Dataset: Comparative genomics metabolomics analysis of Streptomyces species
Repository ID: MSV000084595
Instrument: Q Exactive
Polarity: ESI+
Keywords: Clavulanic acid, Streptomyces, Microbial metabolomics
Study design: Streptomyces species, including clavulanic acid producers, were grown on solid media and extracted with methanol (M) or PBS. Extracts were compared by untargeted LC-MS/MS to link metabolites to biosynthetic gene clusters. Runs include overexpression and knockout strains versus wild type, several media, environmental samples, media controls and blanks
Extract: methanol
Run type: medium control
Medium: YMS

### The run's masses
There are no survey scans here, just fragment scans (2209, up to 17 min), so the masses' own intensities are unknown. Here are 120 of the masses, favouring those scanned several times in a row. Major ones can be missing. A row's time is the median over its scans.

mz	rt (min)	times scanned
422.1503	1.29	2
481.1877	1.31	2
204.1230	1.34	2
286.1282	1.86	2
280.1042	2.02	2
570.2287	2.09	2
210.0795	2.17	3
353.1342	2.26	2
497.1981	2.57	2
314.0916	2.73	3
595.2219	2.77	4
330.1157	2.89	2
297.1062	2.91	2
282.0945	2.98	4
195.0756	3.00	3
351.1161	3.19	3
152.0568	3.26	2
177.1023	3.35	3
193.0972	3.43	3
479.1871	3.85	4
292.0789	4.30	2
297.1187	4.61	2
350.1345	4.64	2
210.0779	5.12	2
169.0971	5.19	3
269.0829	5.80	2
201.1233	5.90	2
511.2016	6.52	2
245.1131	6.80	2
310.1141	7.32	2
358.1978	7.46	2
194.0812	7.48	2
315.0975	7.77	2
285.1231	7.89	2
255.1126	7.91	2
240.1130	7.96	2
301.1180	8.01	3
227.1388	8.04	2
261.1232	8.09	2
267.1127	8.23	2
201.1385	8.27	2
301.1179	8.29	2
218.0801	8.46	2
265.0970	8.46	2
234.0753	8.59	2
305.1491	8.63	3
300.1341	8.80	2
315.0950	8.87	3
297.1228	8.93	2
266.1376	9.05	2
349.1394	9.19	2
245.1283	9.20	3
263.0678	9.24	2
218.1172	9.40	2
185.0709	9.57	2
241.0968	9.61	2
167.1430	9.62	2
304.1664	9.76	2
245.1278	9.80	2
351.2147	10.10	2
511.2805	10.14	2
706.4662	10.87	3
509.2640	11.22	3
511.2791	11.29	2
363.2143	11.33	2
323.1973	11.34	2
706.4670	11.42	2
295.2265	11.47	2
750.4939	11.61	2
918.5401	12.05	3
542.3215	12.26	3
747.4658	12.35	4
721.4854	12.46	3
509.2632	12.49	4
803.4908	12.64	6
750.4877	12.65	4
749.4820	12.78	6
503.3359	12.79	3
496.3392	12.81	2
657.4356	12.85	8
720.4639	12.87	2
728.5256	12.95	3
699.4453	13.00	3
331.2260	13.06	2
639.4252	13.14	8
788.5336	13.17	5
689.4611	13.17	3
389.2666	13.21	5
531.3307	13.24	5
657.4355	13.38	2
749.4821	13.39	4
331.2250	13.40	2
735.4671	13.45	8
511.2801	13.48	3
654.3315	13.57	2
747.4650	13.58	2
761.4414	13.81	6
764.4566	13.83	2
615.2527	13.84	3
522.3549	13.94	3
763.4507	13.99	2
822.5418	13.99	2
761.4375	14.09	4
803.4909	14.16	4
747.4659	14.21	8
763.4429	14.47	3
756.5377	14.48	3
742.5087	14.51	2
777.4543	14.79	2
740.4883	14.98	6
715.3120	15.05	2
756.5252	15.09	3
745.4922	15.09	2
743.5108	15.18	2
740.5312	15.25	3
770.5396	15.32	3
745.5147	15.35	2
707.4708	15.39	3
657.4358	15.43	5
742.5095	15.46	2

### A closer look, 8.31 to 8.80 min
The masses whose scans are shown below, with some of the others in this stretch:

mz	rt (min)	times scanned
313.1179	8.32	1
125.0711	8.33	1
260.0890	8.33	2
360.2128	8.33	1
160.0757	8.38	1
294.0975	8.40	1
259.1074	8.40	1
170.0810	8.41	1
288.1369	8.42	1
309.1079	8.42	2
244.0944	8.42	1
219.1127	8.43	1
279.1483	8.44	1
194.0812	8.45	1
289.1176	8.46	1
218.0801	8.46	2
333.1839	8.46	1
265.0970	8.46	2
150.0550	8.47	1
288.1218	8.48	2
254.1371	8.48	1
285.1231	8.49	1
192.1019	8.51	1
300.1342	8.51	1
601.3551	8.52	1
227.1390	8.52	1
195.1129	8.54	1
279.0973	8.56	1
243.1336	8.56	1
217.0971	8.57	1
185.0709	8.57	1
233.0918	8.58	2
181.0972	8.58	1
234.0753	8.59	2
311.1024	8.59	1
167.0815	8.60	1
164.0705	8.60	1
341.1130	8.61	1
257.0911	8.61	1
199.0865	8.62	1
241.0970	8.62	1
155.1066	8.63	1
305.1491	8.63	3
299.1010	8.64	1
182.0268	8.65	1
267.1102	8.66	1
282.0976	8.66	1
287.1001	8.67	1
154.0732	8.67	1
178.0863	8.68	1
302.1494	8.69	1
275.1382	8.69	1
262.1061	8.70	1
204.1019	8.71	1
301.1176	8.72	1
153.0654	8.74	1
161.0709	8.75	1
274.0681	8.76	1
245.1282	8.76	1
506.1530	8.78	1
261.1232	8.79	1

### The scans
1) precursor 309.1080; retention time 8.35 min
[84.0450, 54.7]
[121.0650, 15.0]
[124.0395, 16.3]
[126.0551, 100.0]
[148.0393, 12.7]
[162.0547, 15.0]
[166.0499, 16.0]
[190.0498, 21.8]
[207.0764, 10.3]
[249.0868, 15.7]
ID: Ion C14H17N2O6+, likely [M+H]+ of C14H16N2O6; structure open. Estimated probability 0.80.
Assigned peaks:
- 84.0450 = C4H6NO+
- 121.0650 = C8H9O+ loss of C6H8N2O5
- 124.0395 = C6H6NO2+ loss of C8H11NO4
- 126.0551 = C6H8NO2+ loss of C8H9NO4
- 148.0393 = C8H6NO2+ loss of C6H11NO4
- 162.0547 = C9H8NO2+ loss of C5H9NO4
- 166.0499 = C8H8NO3+ loss of C6H9NO3
- 190.0498 = C10H8NO3+ loss of C4H9NO3
- 207.0764 = C10H11N2O3+ loss of C4H6O3
- 249.0868 = C12H13N2O4+ loss of C2H4O2

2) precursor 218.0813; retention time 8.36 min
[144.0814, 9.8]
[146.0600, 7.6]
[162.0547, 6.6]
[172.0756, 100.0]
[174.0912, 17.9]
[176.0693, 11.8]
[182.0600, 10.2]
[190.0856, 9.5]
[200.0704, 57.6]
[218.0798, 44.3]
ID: The ion is C12H12NO3+. Estimated probability 0.99.
Assigned peaks:
- 144.0814 = C10H10N+ loss of C2H2O3
- 146.0600 = C9H8NO+ loss of C3H4O2
- 162.0547 = C9H8NO2+ loss of C3H4O
- 172.0756 = C11H10NO+ loss of CH2O2
- 174.0912 = C11H12NO+ loss of CO2
- 182.0600 = C12H8NO+ loss of 2 H2O
- 190.0856 = C11H12NO2+ loss of CO
- 200.0704 = C12H10NO2+ loss of H2O
- 218.0798 = C12H12NO3+ (precursor)

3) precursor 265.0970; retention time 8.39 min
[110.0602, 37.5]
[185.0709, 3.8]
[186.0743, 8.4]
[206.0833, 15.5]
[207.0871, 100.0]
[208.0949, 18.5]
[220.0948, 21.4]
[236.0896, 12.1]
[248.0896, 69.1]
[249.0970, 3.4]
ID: The ion is C16H13N2O2+. This scan alone may not settle the call. Much of the strong signal is not assigned to this ion.

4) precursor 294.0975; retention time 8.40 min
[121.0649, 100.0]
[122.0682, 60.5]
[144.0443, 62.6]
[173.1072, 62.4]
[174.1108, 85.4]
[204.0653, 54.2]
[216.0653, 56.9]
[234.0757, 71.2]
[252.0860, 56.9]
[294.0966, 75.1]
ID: Best ion formula, uncertain: C14H16NO6+. Estimated probability 0.70.
Assigned peaks:
- 121.0649 = C8H9O+ loss of C6H7NO5
- 144.0443 = C9H6NO+ loss of C5H10O5
- 204.0653 = C11H10NO3+ loss of C3H6O3
- 216.0653 = C12H10NO3+ loss of C2H6O3
- 234.0757 = C12H12NO4+ loss of C2H4O2
- 252.0860 = C12H14NO5+ loss of C2H2O
- 294.0966 = C14H16NO6+ (precursor)

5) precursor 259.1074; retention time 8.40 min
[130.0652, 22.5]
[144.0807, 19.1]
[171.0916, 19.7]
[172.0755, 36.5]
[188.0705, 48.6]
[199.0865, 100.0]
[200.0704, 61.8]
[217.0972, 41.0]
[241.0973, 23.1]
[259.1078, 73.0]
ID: The ion is C14H15N2O3+. Estimated probability 0.97.
Assigned peaks:
- 130.0652 = C9H8N+ loss of C5H7NO3
- 144.0807 = C10H10N+ loss of C4H5NO3
- 171.0916 = C11H11N2+ loss of C3H4O3
- 172.0755 = C11H10NO+ loss of C3H5NO2
- 188.0705 = C11H10NO2+ loss of C3H5NO
- 199.0865 = C12H11N2O+ loss of C2H4O2
- 200.0704 = C12H10NO2+ loss of C2H5NO
- 217.0972 = C12H13N2O2+ loss of C2H2O
- 241.0973 = C14H13N2O2+ loss of H2O
- 259.1078 = C14H15N2O3+ (precursor)
Possible structures for C14H14N2O3 [M+H]+ (probability):
- CC(=O)C(=O)C(=O)NCCc1c[nH]c2ccccc12 (in silico) (0.11)
- other (0.89)

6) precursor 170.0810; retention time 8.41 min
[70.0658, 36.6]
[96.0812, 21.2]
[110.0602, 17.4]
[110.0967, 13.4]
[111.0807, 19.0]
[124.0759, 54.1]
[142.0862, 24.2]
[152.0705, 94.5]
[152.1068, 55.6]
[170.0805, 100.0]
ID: The ion is C8H12NO3+. Estimated probability 0.98.
Assigned peaks:
- 70.0658 = C4H8N+ loss of C4H4O3
- 96.0812 = C6H10N+ loss of C2H2O3
- 110.0602 = C6H8NO+ loss of C2H4O2
- 111.0807 = C7H11O+ loss of CHNO2
- 124.0759 = C7H10NO+ loss of CH2O2
- 142.0862 = C7H12NO2+ loss of CO
- 152.0705 = C8H10NO2+ loss of H2O
- 170.0805 = C8H12NO3+ (precursor)

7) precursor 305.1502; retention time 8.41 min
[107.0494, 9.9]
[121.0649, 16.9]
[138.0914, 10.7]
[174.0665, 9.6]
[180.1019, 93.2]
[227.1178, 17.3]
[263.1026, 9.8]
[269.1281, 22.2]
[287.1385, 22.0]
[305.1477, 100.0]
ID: Neutral losses: C3H6 to 263.1026. Tentative formulas, best first: C16H21N2O4+ 0.63. Top candidate: [M+H]+ of C16H20N2O4. If C16H21N2O4+: fragments: 287.1385 C16H19N2O3+, 269.1281 C16H17N2O2+, 263.1026 C13H15N2O4+, 227.1178 C14H15N2O+, 180.1019 C10H14NO2+, 138.0914 C8H12NO+, 121.0649 C8H9O+, 107.0494 C7H7O+.

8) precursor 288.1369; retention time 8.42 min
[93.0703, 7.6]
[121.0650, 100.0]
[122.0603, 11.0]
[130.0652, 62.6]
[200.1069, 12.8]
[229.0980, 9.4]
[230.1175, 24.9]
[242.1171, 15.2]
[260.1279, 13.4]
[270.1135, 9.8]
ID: Low-mass fragments fit 130.0652 C9H8N+, 122.0603 C7H8NO+, 121.0650 C8H9O+, 93.0703 C7H9+. Often a marker: 130.0652 (indole methylene); isomers are possible.

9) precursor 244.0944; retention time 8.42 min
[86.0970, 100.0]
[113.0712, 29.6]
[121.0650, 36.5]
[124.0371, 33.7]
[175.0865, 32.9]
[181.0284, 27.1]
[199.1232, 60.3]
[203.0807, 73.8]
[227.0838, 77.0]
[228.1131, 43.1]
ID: The ion is C12H15NNaO3+. This ion alone may not settle the call. Much of the strong signal is not assigned to this ion.

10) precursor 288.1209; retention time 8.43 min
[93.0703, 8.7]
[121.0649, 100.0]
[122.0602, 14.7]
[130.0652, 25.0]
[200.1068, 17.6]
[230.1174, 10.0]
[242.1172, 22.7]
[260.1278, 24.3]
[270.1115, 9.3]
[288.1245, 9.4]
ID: Ion C16H18NO4+, likely [M+H]+ of C16H17NO4; structure open. Estimated probability 0.72.
Assigned peaks:
- 93.0703 = C7H9+ loss of C9H9NO4
- 121.0649 = C8H9O+ loss of C8H9NO3
- 122.0602 = C7H8NO+ loss of C9H10O3
- 130.0652 = C9H8N+ loss of C7H10O4
- 200.1068 = C13H14NO+ loss of C3H4O3
- 230.1174 = C14H16NO2+ loss of C2H2O2
- 242.1172 = C15H16NO2+ loss of CH2O2
- 260.1278 = C15H18NO3+ loss of CO
- 288.1245 = C16H18NO4+ (precursor)

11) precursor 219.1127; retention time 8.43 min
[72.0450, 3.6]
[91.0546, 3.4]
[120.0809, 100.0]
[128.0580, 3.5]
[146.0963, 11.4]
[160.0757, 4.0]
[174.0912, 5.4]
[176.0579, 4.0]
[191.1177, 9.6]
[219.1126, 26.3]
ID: The ion is C12H15N2O2+. Estimated probability 1.00.
Assigned peaks:
- 120.0809 = C8H10N+ loss of C4H5NO2
- 146.0963 = C10H12N+ loss of C2H3NO2
- 174.0912 = C11H12NO+ loss of CH3NO
- 191.1177 = C11H15N2O+ loss of CO
- 219.1126 = C12H15N2O2+ (precursor)
Possible structures for C12H14N2O2 [M+H]+ (probability):
- Cyclo(L-Phe-Ala), CC1NC(=O)C(Cc2ccccc2)NC1=O (0.46)
- other (0.54)

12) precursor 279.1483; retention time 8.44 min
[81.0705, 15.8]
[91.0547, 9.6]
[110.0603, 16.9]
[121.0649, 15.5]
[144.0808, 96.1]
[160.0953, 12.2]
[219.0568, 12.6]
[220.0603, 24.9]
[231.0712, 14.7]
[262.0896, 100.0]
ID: Low-mass fragments fit 144.0808 C10H10N+, 121.0649 C8H9O+, 110.0603 C6H8NO+, 91.0547 C7H7+, 81.0705 C6H9+.

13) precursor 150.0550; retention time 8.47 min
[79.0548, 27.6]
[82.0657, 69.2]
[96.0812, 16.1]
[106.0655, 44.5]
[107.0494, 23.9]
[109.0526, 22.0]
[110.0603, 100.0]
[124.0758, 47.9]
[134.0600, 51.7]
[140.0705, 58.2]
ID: The ion is C8H8NO2+. Estimated probability 0.99.
Assigned peaks:
- 79.0548 = C6H7+ loss of C2HNO2
- 106.0655 = C7H8N+ loss of CO2
- 107.0494 = C7H7O+ loss of HNCO
- 109.0526 = C6H7NO+•

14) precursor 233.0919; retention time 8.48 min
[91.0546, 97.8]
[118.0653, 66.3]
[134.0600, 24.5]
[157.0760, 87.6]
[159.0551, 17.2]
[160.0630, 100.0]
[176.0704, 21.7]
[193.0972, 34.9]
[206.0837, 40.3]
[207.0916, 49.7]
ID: Ion C12H13N2O3+, likely [M+H]+ of C12H12N2O3; structure open. Estimated probability 0.83.
Assigned peaks:
- 91.0546 = C7H7+ loss of C5H6N2O3
- 118.0653 = C8H8N+ loss of C4H5NO3
- 134.0600 = C8H8NO+ loss of C4H5NO2
- 157.0760 = C10H9N2+ loss of C2H4O3
- 159.0551 = C9H7N2O+ loss of C3H6O2
- 160.0630 = C9H8N2O+•
- 176.0704 = C10H10NO2+ loss of C2H3NO

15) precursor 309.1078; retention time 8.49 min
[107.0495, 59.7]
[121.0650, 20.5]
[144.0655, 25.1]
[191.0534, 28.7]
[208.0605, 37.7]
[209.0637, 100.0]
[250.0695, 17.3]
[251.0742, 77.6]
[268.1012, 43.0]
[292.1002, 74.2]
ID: Best ion formula, uncertain: C14H17N2O6+. This scan alone may not settle the call. Much of the strong signal is not assigned to this ion.

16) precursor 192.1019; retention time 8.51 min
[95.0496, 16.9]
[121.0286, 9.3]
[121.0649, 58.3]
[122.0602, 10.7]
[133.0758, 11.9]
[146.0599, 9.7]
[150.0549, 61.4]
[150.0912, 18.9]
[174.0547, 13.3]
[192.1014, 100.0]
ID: The ion is C11H14NO2+. Estimated probability 0.98.
Assigned peaks:
- 95.0496 = C6H7O+ loss of C5H7NO
- 121.0286 = C7H5O2+ loss of C4H9N
- 121.0649 = C8H9O+ loss of C3H5NO
- 122.0602 = C7H8NO+ loss of C4H6O
- 146.0599 = C9H8NO+ loss of C2H6O
- 150.0549 = C8H8NO2+ loss of C3H6
- 150.0912 = C9H12NO+ loss of C2H2O
- 192.1014 = C11H14NO2+ (precursor)

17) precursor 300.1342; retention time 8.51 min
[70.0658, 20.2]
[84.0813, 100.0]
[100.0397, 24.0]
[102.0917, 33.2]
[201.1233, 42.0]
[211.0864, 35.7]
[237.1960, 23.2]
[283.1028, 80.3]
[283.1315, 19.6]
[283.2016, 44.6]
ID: Best ion formula, uncertain: C16H18N3O3+. This ion alone may not settle the call. Estimated probability 0.62.
Assigned peaks:
- 70.0658 = C4H8N+
- 84.0813 = C5H10N+
- 100.0397 = C4H6NO2+
- 102.0917 = C5H12NO+ loss of C11H6N2O2
- 211.0864 = C13H11N2O+ loss of C3H7NO2
- 283.1315 = C16H17N3O2+•

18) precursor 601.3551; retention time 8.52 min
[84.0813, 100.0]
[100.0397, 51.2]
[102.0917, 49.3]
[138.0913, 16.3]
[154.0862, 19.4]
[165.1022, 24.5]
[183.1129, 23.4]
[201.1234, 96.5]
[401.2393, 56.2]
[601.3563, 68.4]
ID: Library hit: deferrioxamine E; C27H48N6O9; [M+H]+; O=C1CCC(=O)N(O)CCCCCNC(=O)CCC(=O)N(O)CCCCCNC(=O)CCC(=O)N(O)CCCCCN1.
Assigned peaks:
- 84.0813 = C5H10N+
- 100.0397 = C4H6NO2+
- 102.0917 = C5H12NO+
- 138.0913 = C8H12NO+
- 154.0862 = C8H12NO2+
- 165.1022 = C9H13N2O+
- 183.1129 = C9H15N2O2+
- 201.1234 = C9H17N2O3+
- 401.2393 = C18H33N4O6+
- 601.3563 = C27H49N6O9+ (precursor)

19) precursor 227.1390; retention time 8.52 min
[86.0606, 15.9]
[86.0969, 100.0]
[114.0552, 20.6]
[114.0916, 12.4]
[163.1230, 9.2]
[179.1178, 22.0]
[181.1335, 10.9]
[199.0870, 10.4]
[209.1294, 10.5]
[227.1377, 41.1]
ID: Ion C11H19N2O3+, likely [M+H]+ of C11H18N2O3; structure open. Estimated probability 0.94.
Assigned peaks:
- 86.0606 = C4H8NO+ loss of C7H11NO2
- 86.0969 = C5H12N+ loss of C6H7NO3
- 114.0552 = C5H8NO2+ loss of C6H11NO
- 114.0916 = C6H12NO+ loss of C5H7NO2
- 163.1230 = C10H15N2+ loss of CH2O2 + H2O
- 179.1178 = C10H15N2O+ loss of CH4O2
- 181.1335 = C10H17N2O+ loss of CH2O2
- 209.1294 = C11H17N2O2+ loss of H2O
- 227.1377 = C11H19N2O3+ (precursor)
Possible structures for C11H18N2O3 [M+H]+ (probability):
- CC(C)CC1NC(=O)C2C(O)CCN2C1=O (0.07)
- cyclo(L-Leu-L-4-Hyp), CC(C)CC1NC(=O)C2CC(O)CN2C1=O (0.06)
- CC(C)CC1N=C(O)C2CCC(O)N2C1=O (0.04)
- other (0.83)

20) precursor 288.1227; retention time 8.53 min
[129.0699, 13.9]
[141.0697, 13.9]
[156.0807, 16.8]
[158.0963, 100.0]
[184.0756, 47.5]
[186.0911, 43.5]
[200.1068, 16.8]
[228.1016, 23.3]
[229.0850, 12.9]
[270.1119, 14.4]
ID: C16H18NO4+ fits the precursor's mass; [M+H]+ of C16H17NO4. Structure not assigned.
Assigned peaks:
- 129.0699 = C10H9+ loss of C6H9NO4
- 141.0697 = C11H9+ loss of C5H9NO4
- 156.0807 = C11H10N+ loss of C5H8O4
- 158.0963 = C11H12N+ loss of C5H6O4
- 184.0756 = C12H10NO+ loss of C4H8O3
- 186.0911 = C12H12NO+ loss of C4H6O3
- 200.1068 = C13H14NO+ loss of C3H4O3
- 228.1016 = C14H14NO2+ loss of C2H4O2
- 270.1119 = C16H16NO3+ loss of H2O

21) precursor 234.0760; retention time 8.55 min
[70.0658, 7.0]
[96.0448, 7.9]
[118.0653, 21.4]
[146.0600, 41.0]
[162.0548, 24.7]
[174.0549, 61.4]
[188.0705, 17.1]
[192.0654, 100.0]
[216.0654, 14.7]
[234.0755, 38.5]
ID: The ion is C12H12NO4+. Estimated probability 1.00.
Assigned peaks:
- 70.0658 = C4H8N+ loss of C8H4O4
- 96.0448 = C5H6NO+ loss of C7H6O3
- 118.0653 = C8H8N+ loss of C4H4O4
- 146.0600 = C9H8NO+ loss of C3H4O3
- 162.0548 = C9H8NO2+ loss of C3H4O2
- 174.0549 = C10H8NO2+ loss of C2H4O2
- 188.0705 = C11H10NO2+ loss of CH2O2
- 192.0654 = C10H10NO3+ loss of C2H2O
- 216.0654 = C12H10NO3+ loss of H2O
- 234.0755 = C12H12NO4+ (precursor)

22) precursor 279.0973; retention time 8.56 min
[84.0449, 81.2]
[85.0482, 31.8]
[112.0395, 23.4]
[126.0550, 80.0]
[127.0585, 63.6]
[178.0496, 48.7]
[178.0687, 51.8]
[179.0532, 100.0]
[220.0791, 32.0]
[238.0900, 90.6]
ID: Best ion formula, uncertain: C13H15N2O5+. This ion alone may not settle the call. Much of the strong signal is not assigned to this ion.

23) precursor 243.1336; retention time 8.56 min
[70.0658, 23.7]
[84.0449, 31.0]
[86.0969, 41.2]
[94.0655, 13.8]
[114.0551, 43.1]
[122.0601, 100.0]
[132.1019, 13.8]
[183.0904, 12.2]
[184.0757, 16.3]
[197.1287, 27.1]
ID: Ion C11H19N2O4+, likely [M+H]+ of C11H18N2O4; structure open. Estimated probability 0.89.
Assigned peaks:
- 70.0658 = C4H8N+ loss of C7H11NO4
- 84.0449 = C4H6NO+ loss of C7H13NO3
- 86.0969 = C5H12N+ loss of C6H7NO4
- 94.0655 = C6H8N+ loss of C5H11NO4
- 114.0551 = C5H8NO2+ loss of C6H11NO2
- 122.0601 = C7H8NO+ loss of C4H11NO3
- 132.1019 = C6H14NO2+ loss of C5H5NO2
- 197.1287 = C10H17N2O2+ loss of CH2O2

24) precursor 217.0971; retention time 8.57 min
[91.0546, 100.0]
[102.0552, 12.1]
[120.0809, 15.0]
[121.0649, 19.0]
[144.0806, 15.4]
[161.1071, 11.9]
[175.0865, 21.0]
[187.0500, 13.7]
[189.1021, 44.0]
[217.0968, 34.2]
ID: The ion is C12H13N2O2+. Estimated probability 0.99.
Assigned peaks:
- 91.0546 = C7H7+ loss of C5H6N2O2
- 102.0552 = C4H8NO2+ loss of C8H5N
- 120.0809 = C8H10N+ loss of C4H3NO2
- 121.0649 = C8H9O+ loss of C4H4N2O
- 144.0806 = C10H10N+ loss of C2H3NO2
- 161.1071 = C10H13N2+ loss of C2O2
- 175.0865 = C10H11N2O+ loss of C2H2O
- 187.0500 = C10H7N2O2+ loss of C2H6
- 189.1021 = C11H13N2O+ loss of CO
- 217.0968 = C12H13N2O2+ (precursor)

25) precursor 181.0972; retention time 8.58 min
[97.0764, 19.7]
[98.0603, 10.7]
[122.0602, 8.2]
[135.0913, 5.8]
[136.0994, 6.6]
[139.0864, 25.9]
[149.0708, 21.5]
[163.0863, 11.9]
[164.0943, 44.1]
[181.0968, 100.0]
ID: The ion is C9H13N2O2+. Estimated probability 0.98.
Assigned peaks:
- 97.0764 = C5H9N2+ loss of C4H4O2
- 98.0603 = C5H8NO+ loss of C4H5NO
- 122.0602 = C7H8NO+ loss of C2H5NO
- 135.0913 = C8H11N2+ loss of CH2O2
- 136.0994 = C8H12N2+•
- 139.0864 = C7H11N2O+ loss of C2H2O
- 149.0708 = C8H9N2O+ loss of CH4O
- 163.0863 = C9H11N2O+ loss of H2O
- 164.0943 = C9H12N2O+•
- 181.0968 = C9H13N2O2+ (precursor)

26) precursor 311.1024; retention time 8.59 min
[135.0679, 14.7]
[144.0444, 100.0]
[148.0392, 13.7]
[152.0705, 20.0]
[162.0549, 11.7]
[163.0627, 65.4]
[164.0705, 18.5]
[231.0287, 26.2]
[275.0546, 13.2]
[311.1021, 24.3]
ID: Ion C17H15N2O4+, likely [M+H]+ of C17H14N2O4; structure open. Estimated probability 0.71.
Assigned peaks:
- 135.0679 = C8H9NO+•
- 144.0444 = C9H6NO+ loss of C8H9NO3
- 148.0392 = C8H6NO2+ loss of C9H9NO2
- 152.0705 = C8H10NO2+ loss of C9H5NO2
- 162.0549 = C9H8NO2+ loss of C8H7NO2
- 163.0627 = C9H9NO2+•
- 164.0705 = C9H10NO2+ loss of C8H5NO2
- 311.1021 = C17H15N2O4+ (precursor)

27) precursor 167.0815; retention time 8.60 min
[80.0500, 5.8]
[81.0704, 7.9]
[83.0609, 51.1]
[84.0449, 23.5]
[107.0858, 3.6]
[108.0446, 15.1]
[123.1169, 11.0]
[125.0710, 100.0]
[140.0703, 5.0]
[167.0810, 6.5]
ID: The ion is C8H11N2O2+. Estimated probability 1.00.
Assigned peaks:
- 80.0500 = C5H6N+ loss of C3H5NO2
- 81.0704 = C6H9+ loss of C2H2N2O2
- 83.0609 = C4H7N2+ loss of C4H4O2
- 84.0449 = C4H6NO+ loss of C4H5NO
- 108.0446 = C6H6NO+ loss of C2H5NO
- 125.0710 = C6H9N2O+ loss of C2H2O
- 140.0703 = C7H10NO2+ loss of HCN
- 167.0810 = C8H11N2O2+ (precursor)

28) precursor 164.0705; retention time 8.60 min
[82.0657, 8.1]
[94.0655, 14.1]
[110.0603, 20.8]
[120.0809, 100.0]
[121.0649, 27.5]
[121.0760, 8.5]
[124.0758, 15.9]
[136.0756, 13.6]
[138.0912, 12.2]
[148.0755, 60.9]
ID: Best ion formula, uncertain: C9H10NO2+. Estimated probability 0.88.
Assigned peaks:
- 82.0657 = C5H8N+ loss of C4H2O2
- 94.0655 = C6H8N+ loss of C3H2O2
- 110.0603 = C6H8NO+ loss of C3H2O
- 120.0809 = C8H10N+ loss of CO2
- 121.0649 = C8H9O+ loss of HNCO
- 136.0756 = C8H10NO+ loss of CO

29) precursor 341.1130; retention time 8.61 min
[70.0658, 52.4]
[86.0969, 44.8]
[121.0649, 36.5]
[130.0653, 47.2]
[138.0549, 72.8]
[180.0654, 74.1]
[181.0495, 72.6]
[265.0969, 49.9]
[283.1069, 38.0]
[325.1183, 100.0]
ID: Tentative formulas, best first: C18H17N2O5+ 0.72. Top candidate: [M+H]+ of C18H16N2O5. If C18H17N2O5+: fragments: 265.0969 C16H13N2O2+, 181.0495 C9H9O4+, 180.0654 C9H10NO3+, 138.0549 C7H8NO2+, 130.0653 C9H8N+, 121.0649 C8H9O+, 70.0658 C4H8N+.

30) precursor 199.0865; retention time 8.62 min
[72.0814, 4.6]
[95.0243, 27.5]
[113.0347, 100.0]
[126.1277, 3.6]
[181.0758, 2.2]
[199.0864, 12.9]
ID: Best ion formula, uncertain: C12H11N2O+. This scan alone may not settle the call. Much of the strong signal is not assigned to this ion.

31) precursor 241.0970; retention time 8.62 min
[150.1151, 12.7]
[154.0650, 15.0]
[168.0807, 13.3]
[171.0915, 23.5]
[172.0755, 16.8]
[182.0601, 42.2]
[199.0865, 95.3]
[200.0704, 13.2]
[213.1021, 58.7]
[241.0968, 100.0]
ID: The ion is C14H13N2O2+. Estimated probability 0.99.
Assigned peaks:
- 154.0650 = C11H8N+ loss of C3H5NO2
- 168.0807 = C12H10N+ loss of C2H3NO2
- 171.0915 = C11H11N2+ loss of C3H2O2
- 172.0755 = C11H10NO+ loss of C3H3NO
- 182.0601 = C12H8NO+ loss of C2H5NO
- 199.0865 = C12H11N2O+ loss of C2H2O
- 200.0704 = C12H10NO2+ loss of C2H3N
- 213.1021 = C13H13N2O+ loss of CO
- 241.0968 = C14H13N2O2+ (precursor)

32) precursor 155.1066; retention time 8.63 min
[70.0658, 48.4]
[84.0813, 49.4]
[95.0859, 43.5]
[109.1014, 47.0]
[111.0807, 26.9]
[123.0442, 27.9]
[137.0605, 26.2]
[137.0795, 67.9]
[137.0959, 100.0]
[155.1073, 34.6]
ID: Neutral losses: H2O to 137.0959, CH2O2 to 109.1014, C2H4O2 to 95.0859. Low-mass fragments fit 137.0959 C9H13O+, 111.0807 C7H11O+, 109.1014 C8H13+, 95.0859 C7H11+, 84.0813 C5H10N+. Often a marker: 84.0813 (lysine or pipecolate immonium); isomers are possible.

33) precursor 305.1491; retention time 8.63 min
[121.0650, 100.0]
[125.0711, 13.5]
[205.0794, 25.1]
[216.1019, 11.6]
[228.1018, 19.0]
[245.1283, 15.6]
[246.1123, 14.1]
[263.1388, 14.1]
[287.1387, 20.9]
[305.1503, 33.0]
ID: Ion C16H21N2O4+, likely [M+H]+ of C16H20N2O4; structure open. This scan alone may not settle the call. Estimated probability 0.80.
Assigned peaks:
- 121.0650 = C8H9O+ loss of C8H12N2O3
- 125.0711 = C6H9N2O+ loss of C10H12O3
- 216.1019 = C13H14NO2+ loss of C3H7NO2
- 228.1018 = C14H14NO2+ loss of C2H7NO2
- 245.1283 = C14H17N2O2+ loss of C2H4O2
- 246.1123 = C14H16NO3+ loss of C2H5NO
- 263.1388 = C14H19N2O3+ loss of C2H2O
- 287.1387 = C16H19N2O3+ loss of H2O
- 305.1503 = C16H21N2O4+ (precursor)

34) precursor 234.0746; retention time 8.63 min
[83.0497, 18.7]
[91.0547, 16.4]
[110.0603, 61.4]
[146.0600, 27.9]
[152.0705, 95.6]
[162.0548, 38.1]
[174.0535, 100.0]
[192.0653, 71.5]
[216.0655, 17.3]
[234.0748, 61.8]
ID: Neutral losses: H2O to 216.0655, C2H2O to 192.0653, C2H4O2 to 174.0535. Low-mass fragments fit 152.0705 C8H10NO2+, 146.0600 C9H8NO+, 110.0603 C6H8NO+, 91.0547 C7H7+, 83.0497 C5H7O+. Often a marker: 91.0547 (benzyl or tropylium); isomers are possible.

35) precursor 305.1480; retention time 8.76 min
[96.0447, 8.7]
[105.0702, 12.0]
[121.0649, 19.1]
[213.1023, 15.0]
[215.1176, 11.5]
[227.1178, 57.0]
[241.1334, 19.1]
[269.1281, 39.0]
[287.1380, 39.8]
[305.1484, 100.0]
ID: Neutral losses: H2O to 287.1380, 2 H2O to 269.1281, CH2O2 + H2O to 241.1334. Low-mass fragments fit 121.0649 C8H9O+, 105.0702 C8H9+, 96.0447 C5H6NO+.

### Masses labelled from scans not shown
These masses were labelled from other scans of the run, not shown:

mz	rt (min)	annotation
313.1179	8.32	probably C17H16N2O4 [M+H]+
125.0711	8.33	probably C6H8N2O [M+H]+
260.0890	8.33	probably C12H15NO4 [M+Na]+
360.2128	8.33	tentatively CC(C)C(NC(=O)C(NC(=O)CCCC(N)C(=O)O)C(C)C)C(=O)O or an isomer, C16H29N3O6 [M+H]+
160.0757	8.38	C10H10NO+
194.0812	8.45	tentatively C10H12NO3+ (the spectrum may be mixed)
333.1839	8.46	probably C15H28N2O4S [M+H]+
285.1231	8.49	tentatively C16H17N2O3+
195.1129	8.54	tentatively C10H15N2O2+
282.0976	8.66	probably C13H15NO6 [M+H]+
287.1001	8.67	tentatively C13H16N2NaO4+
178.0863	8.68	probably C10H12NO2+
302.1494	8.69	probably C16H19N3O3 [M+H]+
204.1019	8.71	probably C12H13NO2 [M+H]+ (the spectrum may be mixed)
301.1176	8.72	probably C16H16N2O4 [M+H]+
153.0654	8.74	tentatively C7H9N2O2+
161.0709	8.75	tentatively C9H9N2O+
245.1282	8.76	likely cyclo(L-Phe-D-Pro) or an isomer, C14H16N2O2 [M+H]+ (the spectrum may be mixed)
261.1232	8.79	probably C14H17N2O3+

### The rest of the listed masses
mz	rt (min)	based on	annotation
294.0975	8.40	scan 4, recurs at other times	tentatively C14H16NO6+ (perhaps background, or a peak's tail)
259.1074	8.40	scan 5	C14H15N2O3+
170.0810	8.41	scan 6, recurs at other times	C8H12NO3+ (perhaps background, or a peak's tail)
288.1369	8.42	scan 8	unlabelled
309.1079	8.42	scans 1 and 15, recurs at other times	probably C14H16N2O6 [M+H]+ (perhaps background, or a peak's tail)
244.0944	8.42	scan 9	probably C12H15NNaO3+ (the spectrum may be mixed)
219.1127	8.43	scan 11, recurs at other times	C12H15N2O2+ (perhaps background, or a peak's tail)
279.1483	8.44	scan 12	unlabelled
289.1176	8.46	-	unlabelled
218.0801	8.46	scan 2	C12H12NO3+
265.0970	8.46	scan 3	probably C16H13N2O2+ (the spectrum may be mixed)
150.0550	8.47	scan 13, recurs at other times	C8H8NO2+ (perhaps background, or a peak's tail)
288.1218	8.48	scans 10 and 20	probably C16H17NO4 [M+H]+
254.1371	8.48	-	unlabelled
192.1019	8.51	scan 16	C11H14NO2+
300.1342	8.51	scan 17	tentatively C16H18N3O3+
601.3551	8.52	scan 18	putatively deferrioxamine E, C27H48N6O9 [M+H]+
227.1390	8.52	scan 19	probably C11H18N2O3 [M+H]+
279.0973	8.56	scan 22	tentatively C13H15N2O5+ (the spectrum may be mixed)
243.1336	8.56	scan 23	probably C11H18N2O4 [M+H]+
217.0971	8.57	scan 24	C12H13N2O2+
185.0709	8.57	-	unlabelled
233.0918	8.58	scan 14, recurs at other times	probably C12H12N2O3 [M+H]+ (perhaps background, or a peak's tail)
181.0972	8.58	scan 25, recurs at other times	C9H13N2O2+ (perhaps background, or a peak's tail)
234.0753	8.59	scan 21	C12H12NO4+
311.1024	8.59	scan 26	probably C17H14N2O4 [M+H]+
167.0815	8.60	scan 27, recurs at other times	C8H11N2O2+ (perhaps background, or a peak's tail)
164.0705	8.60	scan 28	tentatively C9H10NO2+
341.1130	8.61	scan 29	unlabelled
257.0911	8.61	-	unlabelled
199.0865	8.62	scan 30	tentatively C12H11N2O+ (the spectrum may be mixed)
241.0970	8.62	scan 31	C14H13N2O2+
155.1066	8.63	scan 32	unlabelled
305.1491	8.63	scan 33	probably C16H20N2O4 [M+H]+
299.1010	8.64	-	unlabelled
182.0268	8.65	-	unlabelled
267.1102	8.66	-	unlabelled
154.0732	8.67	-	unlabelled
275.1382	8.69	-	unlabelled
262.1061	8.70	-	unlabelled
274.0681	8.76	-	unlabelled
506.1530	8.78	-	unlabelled